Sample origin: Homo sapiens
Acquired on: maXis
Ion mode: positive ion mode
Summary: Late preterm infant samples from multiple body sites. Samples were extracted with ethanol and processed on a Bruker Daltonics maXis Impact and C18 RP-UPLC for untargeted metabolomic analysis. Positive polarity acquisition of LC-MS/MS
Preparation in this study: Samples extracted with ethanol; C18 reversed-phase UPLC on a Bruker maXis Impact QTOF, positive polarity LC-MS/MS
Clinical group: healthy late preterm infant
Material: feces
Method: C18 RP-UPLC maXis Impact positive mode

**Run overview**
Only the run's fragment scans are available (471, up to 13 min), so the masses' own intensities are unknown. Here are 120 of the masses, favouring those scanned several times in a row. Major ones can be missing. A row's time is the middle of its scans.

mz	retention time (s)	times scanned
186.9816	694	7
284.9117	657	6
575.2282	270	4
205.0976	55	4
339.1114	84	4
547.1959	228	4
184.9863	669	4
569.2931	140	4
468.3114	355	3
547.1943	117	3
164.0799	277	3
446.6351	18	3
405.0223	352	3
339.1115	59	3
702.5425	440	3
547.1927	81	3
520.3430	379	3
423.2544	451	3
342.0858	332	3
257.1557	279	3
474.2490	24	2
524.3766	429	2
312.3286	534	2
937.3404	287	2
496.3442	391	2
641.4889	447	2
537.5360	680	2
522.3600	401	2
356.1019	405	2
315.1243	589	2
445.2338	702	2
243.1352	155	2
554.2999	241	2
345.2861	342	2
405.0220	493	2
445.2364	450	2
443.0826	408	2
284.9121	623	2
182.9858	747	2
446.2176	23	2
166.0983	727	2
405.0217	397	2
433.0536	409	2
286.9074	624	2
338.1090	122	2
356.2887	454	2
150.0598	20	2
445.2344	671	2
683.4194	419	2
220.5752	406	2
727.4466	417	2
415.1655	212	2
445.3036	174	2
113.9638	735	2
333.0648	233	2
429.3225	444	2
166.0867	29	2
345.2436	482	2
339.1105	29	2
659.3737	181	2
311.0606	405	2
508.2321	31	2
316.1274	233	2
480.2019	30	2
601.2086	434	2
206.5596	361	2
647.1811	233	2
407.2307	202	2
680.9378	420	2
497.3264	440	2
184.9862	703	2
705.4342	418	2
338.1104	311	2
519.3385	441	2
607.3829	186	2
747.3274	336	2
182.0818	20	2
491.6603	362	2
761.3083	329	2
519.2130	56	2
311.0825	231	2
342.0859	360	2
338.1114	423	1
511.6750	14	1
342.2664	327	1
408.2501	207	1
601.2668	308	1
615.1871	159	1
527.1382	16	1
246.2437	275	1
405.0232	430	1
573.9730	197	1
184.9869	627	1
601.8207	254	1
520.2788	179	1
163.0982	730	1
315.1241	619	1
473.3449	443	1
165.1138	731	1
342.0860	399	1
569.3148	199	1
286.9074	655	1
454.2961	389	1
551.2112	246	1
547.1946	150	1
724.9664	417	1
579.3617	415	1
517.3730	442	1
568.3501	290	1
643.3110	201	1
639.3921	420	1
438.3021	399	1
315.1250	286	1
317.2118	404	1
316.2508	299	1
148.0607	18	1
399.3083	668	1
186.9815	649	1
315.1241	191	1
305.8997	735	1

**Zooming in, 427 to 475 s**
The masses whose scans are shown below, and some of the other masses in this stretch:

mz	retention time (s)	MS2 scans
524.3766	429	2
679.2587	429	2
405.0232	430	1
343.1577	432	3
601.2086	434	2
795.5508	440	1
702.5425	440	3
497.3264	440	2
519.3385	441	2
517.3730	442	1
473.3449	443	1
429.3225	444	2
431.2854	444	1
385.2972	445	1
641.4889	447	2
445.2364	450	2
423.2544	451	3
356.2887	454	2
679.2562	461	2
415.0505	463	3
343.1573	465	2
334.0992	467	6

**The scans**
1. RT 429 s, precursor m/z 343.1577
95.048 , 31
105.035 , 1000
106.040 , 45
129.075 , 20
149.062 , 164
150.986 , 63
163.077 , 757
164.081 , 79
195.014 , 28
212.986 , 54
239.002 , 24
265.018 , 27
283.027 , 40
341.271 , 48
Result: [M+H]+ of C20H22O5; best candidate, uncertain: Di(propylene glycol) dibenzoate, CC(COCC(C)OC(=O)c1ccccc1)OC(=O)c1ccccc1. Confidence 0.59.
Peak assignments: 163.077: C10H11O2+; 105.035: C7H5O+
Possible structures for C20H22O5 [M+H]+ (probability): 59% Di(propylene glycol) dibenzoate, CC(COCC(C)OC(=O)c1ccccc1)OC(=O)c1ccccc1; 11% 2-(2-benzoyloxypropoxy)propyl benzoate, CC(COC(=O)c1ccccc1)OCC(C)OC(=O)c1ccccc1; 10% 3-(3-benzoyloxypropoxy)propyl benzoate, O=C(OCCCOCCCOC(=O)c1ccccc1)c1ccccc1; 9% 2-(1-benzoyloxypropan-2-yloxy)propyl benzoate, CC(COC(=O)c1ccccc1)OC(C)COC(=O)c1ccccc1; 11% none of these

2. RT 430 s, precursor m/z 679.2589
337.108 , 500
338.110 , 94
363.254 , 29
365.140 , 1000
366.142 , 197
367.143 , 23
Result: Candidate ion formulas, none certain: C33H43O15+, score 0.39.

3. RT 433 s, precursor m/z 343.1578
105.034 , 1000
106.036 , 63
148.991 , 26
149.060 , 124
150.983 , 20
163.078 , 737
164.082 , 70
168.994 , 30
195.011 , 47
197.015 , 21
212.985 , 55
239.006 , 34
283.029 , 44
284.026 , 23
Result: [M+H]+ of C20H22O5; probably Di(propylene glycol) dibenzoate, CC(COCC(C)OC(=O)c1ccccc1)OC(=O)c1ccccc1 or a near isomer. This scan alone may not settle the call. Confidence 0.71.
Peak assignments: 163.078: C10H11O2+; 105.034: C7H5O+
Possible structures for C20H22O5 [M+H]+ (probability): 40% Di(propylene glycol) dibenzoate, CC(COCC(C)OC(=O)c1ccccc1)OC(=O)c1ccccc1; 17% 3-(3-benzoyloxypropoxy)propyl benzoate, O=C(OCCCOCCCOC(=O)c1ccccc1)c1ccccc1; 11% 2-(2-benzoyloxypropoxy)propyl benzoate, CC(COC(=O)c1ccccc1)OCC(C)OC(=O)c1ccccc1; 7% 3-(2-benzoyloxypropoxy)propyl benzoate, CC(COCCCOC(=O)c1ccccc1)OC(=O)c1ccccc1; 25% none of these

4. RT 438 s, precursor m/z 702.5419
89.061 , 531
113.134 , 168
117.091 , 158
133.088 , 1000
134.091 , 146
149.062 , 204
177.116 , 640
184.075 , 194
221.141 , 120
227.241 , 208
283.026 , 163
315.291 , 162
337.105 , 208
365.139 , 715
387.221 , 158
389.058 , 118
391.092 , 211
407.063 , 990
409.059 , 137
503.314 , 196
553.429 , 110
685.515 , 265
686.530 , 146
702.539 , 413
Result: Ion formula probably C35H76NO12+. Confidence 0.63.
Peak assignments: 702.539: C35H76NO12+ (precursor); 685.515: C35H73O12+ (NH3 lost); 553.429: C29H61O9+; 387.221: C16H35O10+; 315.291: C19H39O3+; 221.141: C10H21O5+; 184.075: C12H10NO+; 133.088: C6H13O3+; 117.091: C6H13O2+; 113.134: C8H17+; 89.061: C4H9O2+

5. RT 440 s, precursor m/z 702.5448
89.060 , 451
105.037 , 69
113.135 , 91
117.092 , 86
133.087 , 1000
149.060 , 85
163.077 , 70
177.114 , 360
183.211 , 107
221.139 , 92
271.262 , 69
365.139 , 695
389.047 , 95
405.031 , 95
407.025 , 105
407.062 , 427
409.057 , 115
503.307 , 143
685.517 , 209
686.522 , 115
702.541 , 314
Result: Ion formula probably C35H76NO12+. Confidence 0.63.
Peak assignments: 702.541: C35H76NO12+ (precursor); 685.517: C35H73O12+ (NH3 lost); 503.307: C22H47O12+; 271.262: C17H35O2+; 221.139: C10H21O5+; 183.211: C13H27+; 177.114: C8H17O4+; 163.077: C10H11O2+; 133.087: C6H13O3+; 117.092: C6H13O2+; 113.135: C8H17+; 89.060: C4H9O2+
Possible structures for C35H72O12 [M+NH4]+ (probability): 34% CCCCCCCCCCCCCOCCOCCOCCOCCOCCOCCOCCOCCOCCOCCOCCO; 4% CC(C)CCCCCCCCCCOCCOCCOCCOCCOCCOCCOCCOCCOCCOCCOCCO; 62% none of these

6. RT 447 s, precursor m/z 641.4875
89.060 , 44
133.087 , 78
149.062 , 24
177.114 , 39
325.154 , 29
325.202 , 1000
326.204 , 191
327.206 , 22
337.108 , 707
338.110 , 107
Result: The ion is C33H69O11+. This scan alone may not settle the call.

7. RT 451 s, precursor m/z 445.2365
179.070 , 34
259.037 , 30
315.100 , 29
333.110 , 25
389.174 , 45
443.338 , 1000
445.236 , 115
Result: Ion formula probably C20H39NaO7P+. This scan alone may not settle the call. Some main peaks are unassigned, so the spectrum may be mixed.

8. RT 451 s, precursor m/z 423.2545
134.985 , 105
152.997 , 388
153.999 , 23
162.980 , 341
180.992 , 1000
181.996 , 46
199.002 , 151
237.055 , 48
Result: [M+H]+ of C20H39O7P; best candidate, uncertain: dibutyl 2-dibutoxyphosphorylbutanedioate, CCCCOC(=O)CC(C(=O)OCCCC)P(=O)(OCCCC)OCCCC. This scan alone may not settle the call. Confidence 0.57.
Peak assignments: 237.055: C8H14O6P+; 180.992: C4H6O6P+; 162.980: C4H4O5P+; 152.997: C3H6O5P+; 134.985: C3H4O4P+
Possible structures for C20H39O7P [M+H]+ (probability): 57% dibutyl 2-dibutoxyphosphorylbutanedioate, CCCCOC(=O)CC(C(=O)OCCCC)P(=O)(OCCCC)OCCCC; 43% none of these

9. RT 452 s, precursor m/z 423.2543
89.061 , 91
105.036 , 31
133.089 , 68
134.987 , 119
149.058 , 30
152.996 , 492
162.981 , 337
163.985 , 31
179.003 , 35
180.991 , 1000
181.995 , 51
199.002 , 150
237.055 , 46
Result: Ion formula probably C20H40O7P+. This scan alone may not settle the call. Confidence 0.71.
Peak assignments: 237.055: C8H14O6P+; 180.991: C4H6O6P+; 162.981: C4H4O5P+; 152.996: C3H6O5P+; 89.061: C4H9O2+
Possible structures for C20H39O7P [M+H]+ (probability): 33% dibutyl 2-dibutoxyphosphorylbutanedioate, CCCCOC(=O)CC(C(=O)OCCCC)P(=O)(OCCCC)OCCCC; 67% none of these

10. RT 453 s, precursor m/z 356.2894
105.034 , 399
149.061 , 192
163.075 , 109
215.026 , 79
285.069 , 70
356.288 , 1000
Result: Candidate ion formulas, none certain: C19H38N3O3+, score 0.39.

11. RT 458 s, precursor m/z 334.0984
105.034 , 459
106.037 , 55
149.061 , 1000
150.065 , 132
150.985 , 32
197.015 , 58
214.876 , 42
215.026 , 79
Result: No annotation.

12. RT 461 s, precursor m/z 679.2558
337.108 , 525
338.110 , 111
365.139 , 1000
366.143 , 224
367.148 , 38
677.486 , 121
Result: Candidate ion formulas, none certain: C31H44NaO15+, score 0.09.

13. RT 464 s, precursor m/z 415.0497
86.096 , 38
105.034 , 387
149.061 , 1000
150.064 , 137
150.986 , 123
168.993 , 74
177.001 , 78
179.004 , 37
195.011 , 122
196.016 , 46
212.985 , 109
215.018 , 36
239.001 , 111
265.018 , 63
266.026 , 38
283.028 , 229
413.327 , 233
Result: Candidate ion formulas, none certain: C18H17ClN2NaO4S+, score 0.10.

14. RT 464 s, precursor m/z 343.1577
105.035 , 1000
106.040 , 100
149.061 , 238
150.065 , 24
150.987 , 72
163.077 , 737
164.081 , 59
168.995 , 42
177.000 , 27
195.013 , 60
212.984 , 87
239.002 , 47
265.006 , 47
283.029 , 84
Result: [M+H]+ of C20H22O5; best candidate, uncertain: Di(propylene glycol) dibenzoate, CC(COCC(C)OC(=O)c1ccccc1)OC(=O)c1ccccc1. Confidence 0.58.
Peak assignments: 163.077: C10H11O2+; 105.035: C7H5O+
Possible structures for C20H22O5 [M+H]+ (probability): 58% Di(propylene glycol) dibenzoate, CC(COCC(C)OC(=O)c1ccccc1)OC(=O)c1ccccc1; 11% 2-(2-benzoyloxypropoxy)propyl benzoate, CC(COC(=O)c1ccccc1)OCC(C)OC(=O)c1ccccc1; 10% 3-(3-benzoyloxypropoxy)propyl benzoate, O=C(OCCCOCCCOC(=O)c1ccccc1)c1ccccc1; 9% 2-(1-benzoyloxypropan-2-yloxy)propyl benzoate, CC(COC(=O)c1ccccc1)OC(C)COC(=O)c1ccccc1; 12% none of these

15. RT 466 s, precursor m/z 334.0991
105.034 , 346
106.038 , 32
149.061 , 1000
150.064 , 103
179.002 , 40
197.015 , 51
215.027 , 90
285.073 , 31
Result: Unknown.

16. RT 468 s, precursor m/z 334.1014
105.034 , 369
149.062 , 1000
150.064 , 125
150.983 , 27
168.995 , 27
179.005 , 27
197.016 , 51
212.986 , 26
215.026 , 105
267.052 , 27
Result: Candidate ion formulas, none certain: C16H17FN3O2S+, score 0.11.

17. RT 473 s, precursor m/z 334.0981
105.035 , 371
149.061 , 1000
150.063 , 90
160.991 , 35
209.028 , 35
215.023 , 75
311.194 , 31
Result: Unassigned.

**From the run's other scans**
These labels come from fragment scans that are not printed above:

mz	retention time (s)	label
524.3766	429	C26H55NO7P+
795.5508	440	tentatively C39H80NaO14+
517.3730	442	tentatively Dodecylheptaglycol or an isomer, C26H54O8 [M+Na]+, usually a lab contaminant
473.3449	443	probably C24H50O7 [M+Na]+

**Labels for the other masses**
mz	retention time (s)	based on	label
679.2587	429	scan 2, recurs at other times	no label (perhaps background, or a peak's tail)
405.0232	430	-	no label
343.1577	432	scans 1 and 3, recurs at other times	likely Di(propylene glycol) dibenzoate or an isomer, C20H22O5 [M+H]+, usually a lab contaminant (perhaps background, or a peak's tail)
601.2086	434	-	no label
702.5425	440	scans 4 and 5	tentatively C35H76NO12+
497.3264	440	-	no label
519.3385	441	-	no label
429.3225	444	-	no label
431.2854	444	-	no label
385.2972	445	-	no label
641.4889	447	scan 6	probably C33H69O11+
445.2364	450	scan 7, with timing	probably [M+Na]+ of the molecule that gives 423.2544 (tentatively dibutyl 2-dibutoxyphosphorylbutanedioate), usually a lab contaminant
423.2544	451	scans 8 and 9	tentatively dibutyl 2-dibutoxyphosphorylbutanedioate, C20H39O7P [M+H]+, usually a lab contaminant
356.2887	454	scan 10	no label
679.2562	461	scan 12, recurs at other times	no label (perhaps background, or a peak's tail)
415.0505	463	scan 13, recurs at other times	no label (perhaps background, or a peak's tail)
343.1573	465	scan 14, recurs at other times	tentatively Di(propylene glycol) dibenzoate, C20H22O5 [M+H]+, usually a lab contaminant (perhaps background, or a peak's tail)
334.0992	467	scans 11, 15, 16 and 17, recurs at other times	no label (perhaps background, or a peak's tail)

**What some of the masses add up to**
- At 451 s, 2 masses probably come from one molecule, tentatively dibutyl 2-dibutoxyphosphorylbutanedioate (C20H39O7P), usually a lab contaminant: 423.2544 [M+H]+ and 445.2364 [M+Na]+.